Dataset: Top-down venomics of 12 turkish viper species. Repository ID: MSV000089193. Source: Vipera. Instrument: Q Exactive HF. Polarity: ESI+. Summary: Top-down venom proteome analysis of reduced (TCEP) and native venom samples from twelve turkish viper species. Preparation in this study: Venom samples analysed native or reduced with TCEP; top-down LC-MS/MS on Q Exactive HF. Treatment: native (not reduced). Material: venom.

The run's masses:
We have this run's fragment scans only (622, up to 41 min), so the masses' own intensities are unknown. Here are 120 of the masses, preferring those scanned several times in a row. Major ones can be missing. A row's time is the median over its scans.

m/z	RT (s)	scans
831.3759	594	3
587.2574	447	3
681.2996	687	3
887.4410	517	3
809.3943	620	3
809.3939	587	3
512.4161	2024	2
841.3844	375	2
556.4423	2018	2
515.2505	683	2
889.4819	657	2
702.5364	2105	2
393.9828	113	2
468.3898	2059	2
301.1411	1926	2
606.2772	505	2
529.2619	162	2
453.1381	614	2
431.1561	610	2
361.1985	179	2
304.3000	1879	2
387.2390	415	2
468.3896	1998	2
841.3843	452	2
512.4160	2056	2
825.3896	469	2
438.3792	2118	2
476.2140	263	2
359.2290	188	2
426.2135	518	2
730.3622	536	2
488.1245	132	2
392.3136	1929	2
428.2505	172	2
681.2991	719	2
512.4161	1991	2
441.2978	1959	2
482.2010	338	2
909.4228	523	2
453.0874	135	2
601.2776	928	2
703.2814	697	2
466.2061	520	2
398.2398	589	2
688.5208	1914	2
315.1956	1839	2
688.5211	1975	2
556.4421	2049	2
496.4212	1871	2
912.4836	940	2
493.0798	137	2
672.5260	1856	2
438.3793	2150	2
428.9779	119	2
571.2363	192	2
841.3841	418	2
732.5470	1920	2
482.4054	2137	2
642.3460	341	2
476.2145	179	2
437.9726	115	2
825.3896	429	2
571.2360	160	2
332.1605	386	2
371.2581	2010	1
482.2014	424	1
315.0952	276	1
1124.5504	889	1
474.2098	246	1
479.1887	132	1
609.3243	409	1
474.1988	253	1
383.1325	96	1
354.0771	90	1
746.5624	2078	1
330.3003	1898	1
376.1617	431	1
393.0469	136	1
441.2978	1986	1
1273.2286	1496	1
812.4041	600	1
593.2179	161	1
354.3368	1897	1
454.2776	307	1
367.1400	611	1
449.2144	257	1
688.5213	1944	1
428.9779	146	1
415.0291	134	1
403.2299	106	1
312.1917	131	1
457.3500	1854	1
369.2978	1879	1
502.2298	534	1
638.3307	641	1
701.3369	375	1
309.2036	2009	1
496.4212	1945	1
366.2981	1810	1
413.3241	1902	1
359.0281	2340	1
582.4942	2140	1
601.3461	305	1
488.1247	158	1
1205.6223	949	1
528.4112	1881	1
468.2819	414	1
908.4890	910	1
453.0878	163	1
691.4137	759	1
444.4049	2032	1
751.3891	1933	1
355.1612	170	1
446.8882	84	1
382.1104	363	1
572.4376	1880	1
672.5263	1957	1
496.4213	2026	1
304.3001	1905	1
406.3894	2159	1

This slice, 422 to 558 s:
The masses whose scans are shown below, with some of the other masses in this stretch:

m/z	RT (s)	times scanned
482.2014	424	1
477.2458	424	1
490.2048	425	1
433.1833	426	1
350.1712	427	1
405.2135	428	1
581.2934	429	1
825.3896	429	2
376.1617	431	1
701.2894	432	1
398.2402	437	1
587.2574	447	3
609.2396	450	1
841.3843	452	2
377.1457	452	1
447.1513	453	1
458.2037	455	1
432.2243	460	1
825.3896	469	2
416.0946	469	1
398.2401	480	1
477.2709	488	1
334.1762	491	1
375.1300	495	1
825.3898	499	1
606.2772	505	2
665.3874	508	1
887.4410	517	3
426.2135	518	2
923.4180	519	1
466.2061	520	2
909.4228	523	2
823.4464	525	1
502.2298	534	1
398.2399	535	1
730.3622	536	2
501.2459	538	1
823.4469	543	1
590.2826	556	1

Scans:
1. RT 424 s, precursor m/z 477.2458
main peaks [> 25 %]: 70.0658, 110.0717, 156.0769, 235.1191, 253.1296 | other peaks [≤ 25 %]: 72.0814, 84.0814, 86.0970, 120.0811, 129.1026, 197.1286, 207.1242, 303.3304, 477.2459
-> Ion C22H33N6O6+, likely [M+H]+ of C22H32N6O6; structure open. Confidence 0.90. Class: Polypeptides.
Peak assignments: 70.0658 C4H8N+; 72.0814 C4H10N+; 84.0814 C5H10N+; 86.0970 C5H12N+; 110.0717 C5H8N3+; 120.0811 C8H10N+; 129.1026 C6H13N2O+; 156.0769 C6H10N3O2+; 197.1286 C10H17N2O2+; 253.1296 C11H17N4O3+; 477.2459 C22H33N6O6+ (precursor)

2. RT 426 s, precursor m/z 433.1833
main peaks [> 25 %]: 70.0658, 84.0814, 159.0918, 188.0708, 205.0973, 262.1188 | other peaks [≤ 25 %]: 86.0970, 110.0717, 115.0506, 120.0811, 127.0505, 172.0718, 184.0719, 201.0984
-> Ion C19H25N6O6+, likely [M+H]+ of C19H24N6O6; structure open. Confidence 0.96.
Peak assignments: 70.0658 C4H8N+; 84.0814 C5H10N+; 86.0970 C5H12N+; 110.0717 C5H8N3+; 115.0506 C4H7N2O2+; 120.0811 C8H10N+; 127.0505 C5H7N2O2+; 159.0918 C10H11N2+; 172.0718 C6H10N3O3+; 184.0719 C7H10N3O3+; 188.0708 C11H10NO2+; 201.0984 C7H13N4O3+; 205.0973 C11H13N2O2+; 262.1188 C13H16N3O3+

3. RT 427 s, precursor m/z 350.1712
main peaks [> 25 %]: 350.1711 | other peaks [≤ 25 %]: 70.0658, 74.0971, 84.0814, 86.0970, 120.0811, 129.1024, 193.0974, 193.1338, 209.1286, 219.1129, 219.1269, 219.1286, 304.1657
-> Ion C17H24N3O5+, likely [M+H]+ of C17H23N3O5; structure open. Confidence 0.82.
Peak assignments: 70.0658 C4H8N+; 74.0971 C4H12N+; 84.0814 C5H10N+; 86.0970 C5H12N+; 120.0811 C8H10N+; 129.1024 C6H13N2O+; 193.0974 C10H13N2O2+; 193.1338 C11H17N2O+; 209.1286 C11H17N2O2+; 219.1129 C12H15N2O2+; 219.1269 C13H17NO2+•; 350.1711 C17H24N3O5+ (precursor)

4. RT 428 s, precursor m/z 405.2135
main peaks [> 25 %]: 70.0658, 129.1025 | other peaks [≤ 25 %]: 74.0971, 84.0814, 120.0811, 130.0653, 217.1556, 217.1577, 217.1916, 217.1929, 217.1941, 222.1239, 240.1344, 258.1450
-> [M+H-H2O]+ of C20H30N4O6; a weak lead is Glu-Lys-Phe, NCCCCC(NC(=O)C(N)CCC(=O)O)C(=O)NC(Cc1ccccc1)C(=O)O or something close to it. Confidence 0.50.
Possible structures for C20H30N4O6 [M+H-H2O]+ (probability): Glu-Lys-Phe, NCCCCC(NC(=O)C(N)CCC(=O)O)C(=O)NC(Cc1ccccc1)C(=O)O 17%; not listed 83%
Peak assignments: 70.0658 C4H8N+; 74.0971 C4H12N+; 84.0814 C5H10N+; 120.0811 C8H10N+; 129.1025 C6H13N2O+; 130.0653 C9H8N+; 217.1556 C10H21N2O3+; 222.1239 C11H16N3O2+; 240.1344 C11H18N3O3+; 258.1450 C11H20N3O4+

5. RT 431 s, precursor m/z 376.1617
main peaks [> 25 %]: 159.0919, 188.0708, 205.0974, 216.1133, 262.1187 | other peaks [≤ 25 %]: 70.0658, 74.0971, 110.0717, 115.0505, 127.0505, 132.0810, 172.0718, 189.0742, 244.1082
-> Ion C17H22N5O5+, likely [M+H]+ of C17H21N5O5; structure open. Confidence 0.99.
Possible structures for C17H21N5O5 [M+H]+ (probability): NCC(=O)NCC(=O)NCC(=O)NC(Cc1c[nH]c2ccccc12)C(=O)O (in silico) 16%; not listed 84%
Peak assignments: 70.0658 C4H8N+; 74.0971 C4H12N+; 110.0717 C5H8N3+; 115.0505 C4H7N2O2+; 127.0505 C5H7N2O2+; 132.0810 C9H10N+; 159.0919 C10H11N2+; 172.0718 C6H10N3O3+; 188.0708 C11H10NO2+; 205.0974 C11H13N2O2+; 216.1133 C12H14N3O+; 244.1082 C13H14N3O2+; 262.1187 C13H16N3O3+

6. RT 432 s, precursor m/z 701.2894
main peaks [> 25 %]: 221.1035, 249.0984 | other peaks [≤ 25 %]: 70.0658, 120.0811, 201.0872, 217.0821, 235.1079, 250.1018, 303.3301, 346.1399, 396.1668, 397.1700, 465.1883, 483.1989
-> Ion C31H41N8O11+, likely [M+H]+ of C31H40N8O11; structure open. Confidence 0.94. Class: Polypeptides.
Possible structures for C31H40N8O11 [M+H]+ (probability): CC(NC(=O)C(CCC(=O)O)NC(=O)C(CO)NC(=O)C(Cc1ccccc1)NC(=O)C(Cc1cnc[nH]1)NC(=O)C1CCC(=O)N1)C(=O)O (in silico) 21%; not listed 79%
Peak assignments: 70.0658 C4H8N+; 120.0811 C8H10N+; 201.0872 C8H13N2O4+; 396.1668 C19H26NO8+; 465.1883 C22H29N2O9+

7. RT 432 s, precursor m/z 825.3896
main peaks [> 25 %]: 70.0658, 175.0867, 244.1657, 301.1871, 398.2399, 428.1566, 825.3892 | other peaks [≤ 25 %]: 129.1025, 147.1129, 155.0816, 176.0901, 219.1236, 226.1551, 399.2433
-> Tentative composition C38H53N10O11+. Confidence 0.82.
Peak assignments: 70.0658 C4H8N+; 129.1025 C6H13N2O+; 147.1129 C6H15N2O2+; 155.0816 C7H11N2O2+; 175.0867 C10H11N2O+; 219.1236 C10H19O5+; 226.1551 C11H20N3O2+; 244.1657 C11H22N3O3+; 301.1871 C11H23N7O3+•; 398.2399 C17H36NO9+; 428.1566 C19H26NO10+; 825.3892 C38H53N10O11+ (precursor)

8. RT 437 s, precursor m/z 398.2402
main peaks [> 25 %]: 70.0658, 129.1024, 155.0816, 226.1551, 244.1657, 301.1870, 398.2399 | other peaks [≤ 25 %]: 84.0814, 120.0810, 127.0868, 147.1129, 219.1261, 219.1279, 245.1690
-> Ion C18H32N5O5+, likely [M+H]+ of C18H31N5O5; structure open. Confidence 0.98. Class: Polypeptides.
Possible structures for C18H31N5O5 [M+H]+ (probability): NCCCCC(NC(=O)C1CCCN1C(=O)CNC(=O)C1CCCN1)C(=O)O (in silico) 17%; not listed 83%
Peak assignments: 70.0658 C4H8N+; 84.0814 C5H10N+; 120.0810 C8H10N+; 127.0868 C6H11N2O+; 129.1024 C6H13N2O+; 147.1129 C6H15N2O2+; 155.0816 C7H11N2O2+; 219.1261 C13H17NO2+•; 226.1551 C11H20N3O2+; 244.1657 C11H22N3O3+; 398.2399 C18H32N5O5+ (precursor)

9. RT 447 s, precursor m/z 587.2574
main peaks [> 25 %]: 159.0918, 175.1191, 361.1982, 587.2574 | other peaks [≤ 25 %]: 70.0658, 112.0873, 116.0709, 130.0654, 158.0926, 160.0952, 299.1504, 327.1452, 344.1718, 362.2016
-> By mass alone: 159.0918 C10H11N2+, 158.0926 C6H12N3O2+, 130.0654 C9H8N+, 116.0709 C5H10NO2+, 112.0873 C5H10N3+, 70.0658 C4H8N+. No formula scored well. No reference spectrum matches.

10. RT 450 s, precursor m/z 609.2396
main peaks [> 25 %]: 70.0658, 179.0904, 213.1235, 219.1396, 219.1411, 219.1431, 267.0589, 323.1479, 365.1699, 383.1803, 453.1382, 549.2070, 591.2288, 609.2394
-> Formula only (level 4): C29H30F2N8O5, [M+H]+.
Peak assignments: 70.0658 C4H8N+; 219.1431 C9H17F2N4+; 549.2070 C28H27F2N6O4+; 591.2288 C29H29F2N8O4+; 609.2394 C29H31F2N8O5+ (precursor)

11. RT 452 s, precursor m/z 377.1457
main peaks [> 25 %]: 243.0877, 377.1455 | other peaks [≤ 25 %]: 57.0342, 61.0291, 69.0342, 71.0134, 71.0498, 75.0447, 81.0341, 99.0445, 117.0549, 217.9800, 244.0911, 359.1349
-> C17H20N4O6, seen as [M+H]+. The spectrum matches Riboflavin, c1c(C)c(C)cc2nc3c(=O)[nH]c(=O)nc-3n(CC(O)C(O)C(O)CO)c12 (MSI level 2).
Peak assignments: 57.0342 C3H5O+; 61.0291 C2H5O2+; 69.0342 C4H5O+; 71.0134 C3H3O2+; 71.0498 C4H7O+; 75.0447 C3H7O2+; 81.0341 C5H5O+; 99.0445 C5H7O2+; 117.0549 C5H9O3+; 377.1455 C17H21N4O6+ (precursor)

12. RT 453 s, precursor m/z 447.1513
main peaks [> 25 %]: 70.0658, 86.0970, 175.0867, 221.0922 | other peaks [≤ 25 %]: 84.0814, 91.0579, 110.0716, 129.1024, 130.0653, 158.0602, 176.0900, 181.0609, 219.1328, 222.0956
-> By mass alone: 158.0602 C10H8NO+, 130.0653 C9H8N+, 129.1024 C6H13N2O+, 110.0716 C5H8N3+, 86.0970 C5H12N+, 84.0814 C5H10N+, 70.0658 C4H8N+. No formula scored well. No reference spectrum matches.

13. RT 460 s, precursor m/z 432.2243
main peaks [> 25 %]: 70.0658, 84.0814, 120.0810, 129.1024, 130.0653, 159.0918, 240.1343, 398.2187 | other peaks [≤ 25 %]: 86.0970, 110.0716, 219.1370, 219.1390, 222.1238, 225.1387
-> Tentative composition C21H30N5O5+. Confidence 0.82.
Peak assignments: 70.0658 C4H8N+; 84.0814 C5H10N+; 86.0970 C5H12N+; 110.0716 C5H8N3+; 120.0810 C8H10N+; 129.1024 C6H13N2O+; 130.0653 C9H8N+; 159.0918 C10H11N2+; 219.1370 C12H17N3O+•; 219.1390 C14H19O2+; 222.1238 C11H16N3O2+; 225.1387 C15H17N2+; 240.1343 C11H18N3O3+

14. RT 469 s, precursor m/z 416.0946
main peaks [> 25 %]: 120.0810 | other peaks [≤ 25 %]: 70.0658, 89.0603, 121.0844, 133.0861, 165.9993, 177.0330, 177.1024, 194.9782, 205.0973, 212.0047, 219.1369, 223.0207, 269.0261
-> Candidate ion formulas, none certain: C16H22N3O6S2+, score 0.66. If right, neutral C16H21N3O6S2, [M+H]+. If C16H22N3O6S2+: assigned ions: 205.0973 C11H13N2O2+, 177.1024 C10H13N2O+, 177.0330 C5H9N2O3S+, 165.9993 C4H8NO2S2+, 120.0810 C8H10N+, 89.0603 C4H9O2+, 70.0658 C4H8N+. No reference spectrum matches.

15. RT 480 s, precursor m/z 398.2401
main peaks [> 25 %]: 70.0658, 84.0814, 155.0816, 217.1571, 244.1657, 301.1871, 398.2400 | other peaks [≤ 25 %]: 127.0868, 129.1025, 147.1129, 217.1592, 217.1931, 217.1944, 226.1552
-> Ion C18H32N5O5+, likely [M+H]+ of C18H31N5O5; structure open. Confidence 0.96. Class: Polypeptides.
Possible structures for C18H31N5O5 [M+H]+ (probability): NCCCCC(NC(=O)C1CCCN1C(=O)CNC(=O)C1CCCN1)C(=O)O (in silico) 17%; not listed 83%
Peak assignments: 70.0658 C4H8N+; 84.0814 C5H10N+; 127.0868 C6H11N2O+; 129.1025 C6H13N2O+; 147.1129 C6H15N2O2+; 155.0816 C7H11N2O2+; 217.1592 C15H21O+; 226.1552 C11H20N3O2+; 244.1657 C11H22N3O3+; 398.2400 C18H32N5O5+ (precursor)

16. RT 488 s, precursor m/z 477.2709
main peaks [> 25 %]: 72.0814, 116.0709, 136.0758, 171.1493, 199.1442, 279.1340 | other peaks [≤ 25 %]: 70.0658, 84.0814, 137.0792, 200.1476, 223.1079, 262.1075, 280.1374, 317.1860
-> Ion C24H37N4O6+, likely [M+H]+ of C24H36N4O6; structure open. Confidence 0.99.
Possible structures for C24H36N4O6 [M+H]+ (probability): CC(C)C(N)C(=O)NC(C(=O)NC(Cc1ccc(O)cc1)C(=O)N1CCCC1C(=O)O)C(C)C (in silico) 22%; not listed 78%
Peak assignments: 70.0658 C4H8N+; 72.0814 C4H10N+; 116.0709 C5H10NO2+; 136.0758 C8H10NO+; 171.1493 C9H19N2O+; 199.1442 C10H19N2O2+; 223.1079 C11H15N2O3+; 262.1075 C14H16NO4+; 279.1340 C14H19N2O4+

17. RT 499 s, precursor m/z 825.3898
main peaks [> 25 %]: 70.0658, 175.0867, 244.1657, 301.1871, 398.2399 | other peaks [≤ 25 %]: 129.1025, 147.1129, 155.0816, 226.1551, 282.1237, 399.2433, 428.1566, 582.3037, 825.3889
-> Ion C38H53N10O11+, likely [M+H]+ of C38H52N10O11; structure open. Confidence 0.81.
Peak assignments: 70.0658 C4H8N+; 129.1025 C6H13N2O+; 147.1129 C6H15N2O2+; 155.0816 C7H11N2O2+; 175.0867 C10H11N2O+; 226.1551 C11H20N3O2+; 244.1657 C11H22N3O3+; 301.1871 C11H23N7O3+•; 398.2399 C17H36NO9+; 428.1566 C19H26NO10+; 582.3037 C28H44N3O10+; 825.3889 C38H53N10O11+ (precursor)

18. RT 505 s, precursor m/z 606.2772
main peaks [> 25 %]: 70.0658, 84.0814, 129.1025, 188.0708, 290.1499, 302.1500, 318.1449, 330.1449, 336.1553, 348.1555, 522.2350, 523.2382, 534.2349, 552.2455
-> By mass alone: 129.1025 C6H13N2O+, 84.0814 C5H10N+, 70.0658 C4H8N+. No formula scored well. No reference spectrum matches.

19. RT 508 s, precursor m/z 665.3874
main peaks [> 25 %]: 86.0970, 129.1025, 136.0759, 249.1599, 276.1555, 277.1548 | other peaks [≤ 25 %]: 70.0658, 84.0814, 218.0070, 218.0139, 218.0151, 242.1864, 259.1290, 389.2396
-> Ion C32H53N6O9+, likely [M+H]+ of C32H52N6O9; structure open. Confidence 0.98.
Peak assignments: 70.0658 C4H8N+; 84.0814 C5H10N+; 86.0970 C5H12N+; 129.1025 C6H13N2O+; 136.0759 C8H10NO+; 242.1864 C12H24N3O2+; 249.1599 C14H21N2O2+; 259.1290 C11H19N2O5+; 276.1555 C11H22N3O5+; 277.1548 C15H21N2O3+

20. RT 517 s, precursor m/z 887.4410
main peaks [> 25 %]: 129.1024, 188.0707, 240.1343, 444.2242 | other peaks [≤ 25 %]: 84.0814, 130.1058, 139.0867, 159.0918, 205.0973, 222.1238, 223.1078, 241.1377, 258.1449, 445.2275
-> Ion formula C44H59N10O10+; adduct and structure open. Confidence 0.98. Class: Carboxylic acids and derivatives.
Peak assignments: 84.0814 C5H10N+; 129.1024 C6H13N2O+; 159.0918 C10H11N2+; 188.0707 C11H10NO2+; 205.0973 C11H13N2O2+; 222.1238 C11H16N3O2+; 223.1078 C11H15N2O3+; 240.1343 C11H18N3O3+; 258.1449 C11H20N3O4+; 444.2242 C21H34NO9+

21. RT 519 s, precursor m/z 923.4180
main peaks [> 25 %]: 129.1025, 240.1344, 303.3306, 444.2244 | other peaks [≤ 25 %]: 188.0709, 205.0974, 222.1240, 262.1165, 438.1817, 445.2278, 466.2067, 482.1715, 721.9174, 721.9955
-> By mass alone: 129.1025 C6H13N2O+. No formula scored well. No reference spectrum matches.

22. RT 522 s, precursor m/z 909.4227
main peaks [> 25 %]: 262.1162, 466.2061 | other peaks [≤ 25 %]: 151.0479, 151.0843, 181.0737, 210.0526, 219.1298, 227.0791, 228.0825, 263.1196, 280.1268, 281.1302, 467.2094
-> Ion formula C44H58N10NaO10+; adduct and structure open. Confidence 0.96. Class: Carboxylic acids and derivatives.

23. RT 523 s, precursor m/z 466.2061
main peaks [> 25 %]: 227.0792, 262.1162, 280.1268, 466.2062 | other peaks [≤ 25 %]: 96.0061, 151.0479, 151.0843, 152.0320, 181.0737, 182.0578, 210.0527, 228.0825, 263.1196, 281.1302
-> [M+Na]+ of C22H29N5O5; probably NCCCCC(NC(=O)C1CCC(=O)N1)C(=O)NC(Cc1c[nH]c2ccccc12)C(=O)O or a near isomer. Confidence 0.74. Class: Carboxylic acids and derivatives.
Peak assignments: 151.0479 C5H8N2NaO2+; 151.0843 C6H12N2NaO+; 181.0737 C10H10N2Na+; 280.1268 C11H19N3NaO4+; 466.2062 C22H29N5NaO5+ (precursor)

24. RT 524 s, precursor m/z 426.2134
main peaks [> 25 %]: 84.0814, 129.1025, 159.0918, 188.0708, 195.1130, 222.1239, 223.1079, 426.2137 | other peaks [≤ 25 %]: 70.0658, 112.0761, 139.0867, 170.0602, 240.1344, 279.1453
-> Ion formula C22H28N5O4+; adduct and structure open. Confidence 0.97.
Peak assignments: 70.0658 C4H8N+; 84.0814 C5H10N+; 112.0761 C6H10NO+; 129.1025 C6H13N2O+; 139.0867 C7H11N2O+; 159.0918 C10H11N2+; 170.0602 C11H8NO+; 188.0708 C11H10NO2+; 195.1130 C10H15N2O2+; 222.1239 C11H16N3O2+; 223.1079 C11H15N2O3+; 240.1344 C11H18N3O3+; 279.1453 C13H19N4O3+; 426.2137 C22H28N5O4+ (precursor)

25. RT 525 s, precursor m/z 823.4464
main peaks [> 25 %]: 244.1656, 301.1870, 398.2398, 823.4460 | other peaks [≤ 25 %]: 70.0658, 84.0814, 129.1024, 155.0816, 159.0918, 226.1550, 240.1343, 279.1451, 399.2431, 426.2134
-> By mass alone: 159.0918 C10H11N2+, 155.0816 C7H11N2O2+, 129.1024 C6H13N2O+, 84.0814 C5H10N+, 70.0658 C4H8N+. No formula scored well. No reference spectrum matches.

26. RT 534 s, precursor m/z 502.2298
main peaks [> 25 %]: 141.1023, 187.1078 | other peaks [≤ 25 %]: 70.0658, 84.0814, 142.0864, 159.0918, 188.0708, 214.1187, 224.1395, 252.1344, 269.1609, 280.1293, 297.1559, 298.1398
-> Ion C24H32N5O7+, likely [M+H]+ of C24H31N5O7; structure open. Confidence 0.87.
Possible structures for C24H31N5O7 [M+H]+ (probability): O=C(O)CNCCCCC(NC(=O)C1CCC(=O)N1)C(=O)NC(Cc1c[nH]c2ccccc12)C(=O)O (in silico) 12%; not listed 88%
Peak assignments: 70.0658 C4H8N+; 84.0814 C5H10N+; 141.1023 C7H13N2O+; 142.0864 C7H12NO2+; 159.0918 C10H11N2+; 187.1078 C8H15N2O3+; 188.0708 C11H10NO2+; 214.1187 C9H16N3O3+; 224.1395 C11H18N3O2+; 252.1344 C12H18N3O3+; 280.1293 C13H18N3O4+; 297.1559 C13H21N4O4+

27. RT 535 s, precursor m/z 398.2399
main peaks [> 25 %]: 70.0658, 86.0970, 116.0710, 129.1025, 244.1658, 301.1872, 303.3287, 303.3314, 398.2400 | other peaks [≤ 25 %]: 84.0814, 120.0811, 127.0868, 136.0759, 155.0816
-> Tentative composition C18H32N5O5+. Confidence 0.58.
Peak assignments: 70.0658 C4H8N+; 84.0814 C5H10N+; 86.0970 C5H12N+; 116.0710 C5H10NO2+; 120.0811 C8H10N+; 127.0868 C6H11N2O+; 129.1025 C6H13N2O+; 136.0759 C8H10NO+; 155.0816 C7H11N2O2+; 244.1658 C11H22N3O3+; 301.1872 C13H25N4O4+; 398.2400 C18H32N5O5+ (precursor)

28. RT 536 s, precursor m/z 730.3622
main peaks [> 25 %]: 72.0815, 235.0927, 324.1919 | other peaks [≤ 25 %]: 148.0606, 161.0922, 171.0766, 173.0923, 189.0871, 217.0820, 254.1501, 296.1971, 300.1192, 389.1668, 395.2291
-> Ion C31H52N7O13+, likely [M+H]+ of C31H51N7O13; structure open. Confidence 0.94.
Peak assignments: 72.0815 C4H10N+; 148.0606 C5H10NO4+; 161.0922 C6H13N2O3+; 171.0766 C7H11N2O3+; 173.0923 C7H13N2O3+; 189.0871 C7H13N2O4+; 217.0820 C8H13N2O5+; 235.0927 C8H15N2O6+; 254.1501 C12H20N3O3+; 296.1971 C15H26N3O3+; 324.1919 C14H24N6O3+•

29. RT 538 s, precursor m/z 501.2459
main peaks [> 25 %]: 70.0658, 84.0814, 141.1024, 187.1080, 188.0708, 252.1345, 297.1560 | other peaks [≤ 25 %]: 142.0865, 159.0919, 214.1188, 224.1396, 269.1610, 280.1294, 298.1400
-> Tentative composition C24H33N6O6+. Confidence 0.84. Class: Polypeptides.
Possible structures for C24H32N6O6 [M+H]+ (probability): CC(NC(=O)C1CCCN1)C(=O)NC(CCC(N)=O)C(=O)NC(Cc1c[nH]c2ccccc12)C(=O)O (in silico) 11%; CC(NC(=O)C1CCCN1C(=O)C(Cc1c[nH]c2ccccc12)NC(=O)C(N)CCC(N)=O)C(=O)O (in silico) 4%; not listed 85%
Peak assignments: 70.0658 C4H8N+; 84.0814 C5H10N+; 141.1024 C7H13N2O+; 142.0865 C7H12NO2+; 159.0919 C10H11N2+; 187.1080 C8H15N2O3+; 188.0708 C11H10NO2+; 214.1188 C9H16N3O3+; 224.1396 C11H18N3O2+; 252.1345 C12H18N3O3+; 269.1610 C12H21N4O3+; 280.1294 C13H18N3O4+; 297.1560 C13H21N4O4+; 298.1400 C13H20N3O5+

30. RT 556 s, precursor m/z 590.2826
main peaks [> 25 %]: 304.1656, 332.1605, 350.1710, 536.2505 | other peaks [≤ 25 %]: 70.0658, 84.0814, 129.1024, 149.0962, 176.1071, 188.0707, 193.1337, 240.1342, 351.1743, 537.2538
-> By mass alone: 129.1024 C6H13N2O+, 84.0814 C5H10N+, 70.0658 C4H8N+. No formula scored well. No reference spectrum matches.

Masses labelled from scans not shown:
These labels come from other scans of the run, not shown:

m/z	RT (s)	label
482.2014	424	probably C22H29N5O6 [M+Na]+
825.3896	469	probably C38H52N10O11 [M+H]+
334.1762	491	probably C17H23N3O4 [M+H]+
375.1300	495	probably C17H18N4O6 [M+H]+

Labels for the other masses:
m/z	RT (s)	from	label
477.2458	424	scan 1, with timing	probably [M+NH4]+ of the molecule that gives 482.2014 (C22H29N5O6)
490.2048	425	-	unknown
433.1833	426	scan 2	probably C19H24N6O6 [M+H]+
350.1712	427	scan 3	probably C17H23N3O5 [M+H]+
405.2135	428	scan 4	tentatively Glu-Lys-Phe or an isomer, C20H30N4O6 [M+H-H2O]+
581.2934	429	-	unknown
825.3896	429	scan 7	tentatively C38H53N10O11+
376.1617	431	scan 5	probably C17H21N5O5 [M+H]+
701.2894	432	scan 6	probably C31H40N8O11 [M+H]+
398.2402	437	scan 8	probably C18H31N5O5 [M+H]+
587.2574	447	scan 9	unknown
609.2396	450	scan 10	probably C29H30F2N8O5 [M+H]+
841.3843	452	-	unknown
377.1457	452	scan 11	putatively Riboflavin, C17H20N4O6 [M+H]+
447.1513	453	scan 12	unknown
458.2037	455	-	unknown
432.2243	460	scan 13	tentatively C21H30N5O5+
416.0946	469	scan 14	unknown
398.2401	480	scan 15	probably C18H31N5O5 [M+H]+
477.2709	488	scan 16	probably C24H36N4O6 [M+H]+
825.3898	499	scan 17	probably C38H52N10O11 [M+H]+
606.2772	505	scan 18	unknown
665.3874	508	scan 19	probably C32H52N6O9 [M+H]+
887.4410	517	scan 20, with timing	probably [2M+H]+ of the molecule that gives 466.2061 (C22H29N5O5)
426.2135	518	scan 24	C22H28N5O4+
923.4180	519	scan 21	unknown
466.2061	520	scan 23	likely NCCCCC(NC(=O)C1CCC(=O)N1)C(=O)NC(Cc1c[nH]c2ccccc12)C(=O)O or an isomer, C22H29N5O5 [M+Na]+
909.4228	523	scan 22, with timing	probably [2M+Na]+ of the molecule that gives 466.2061 (C22H29N5O5)
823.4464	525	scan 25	unknown
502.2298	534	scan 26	probably C24H31N5O7 [M+H]+
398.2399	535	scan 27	tentatively C18H32N5O5+
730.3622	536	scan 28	probably C31H51N7O13 [M+H]+
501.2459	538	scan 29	tentatively C24H33N6O6+
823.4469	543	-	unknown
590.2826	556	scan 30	unknown

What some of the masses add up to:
- At 424 s, 2 masses probably come from one molecule, C22H29N5O6: 482.2014 [M+Na]+ and 477.2458 [M+NH4]+.
- At 520 s, 3 masses probably come from one molecule, likely NCCCCC(NC(=O)C1CCC(=O)N1)C(=O)NC(Cc1c[nH]c2ccccc12)C(=O)O or an isomer (C22H29N5O5): 466.2061 [M+Na]+, 887.4410 [2M+H]+ and 909.4228 [2M+Na]+.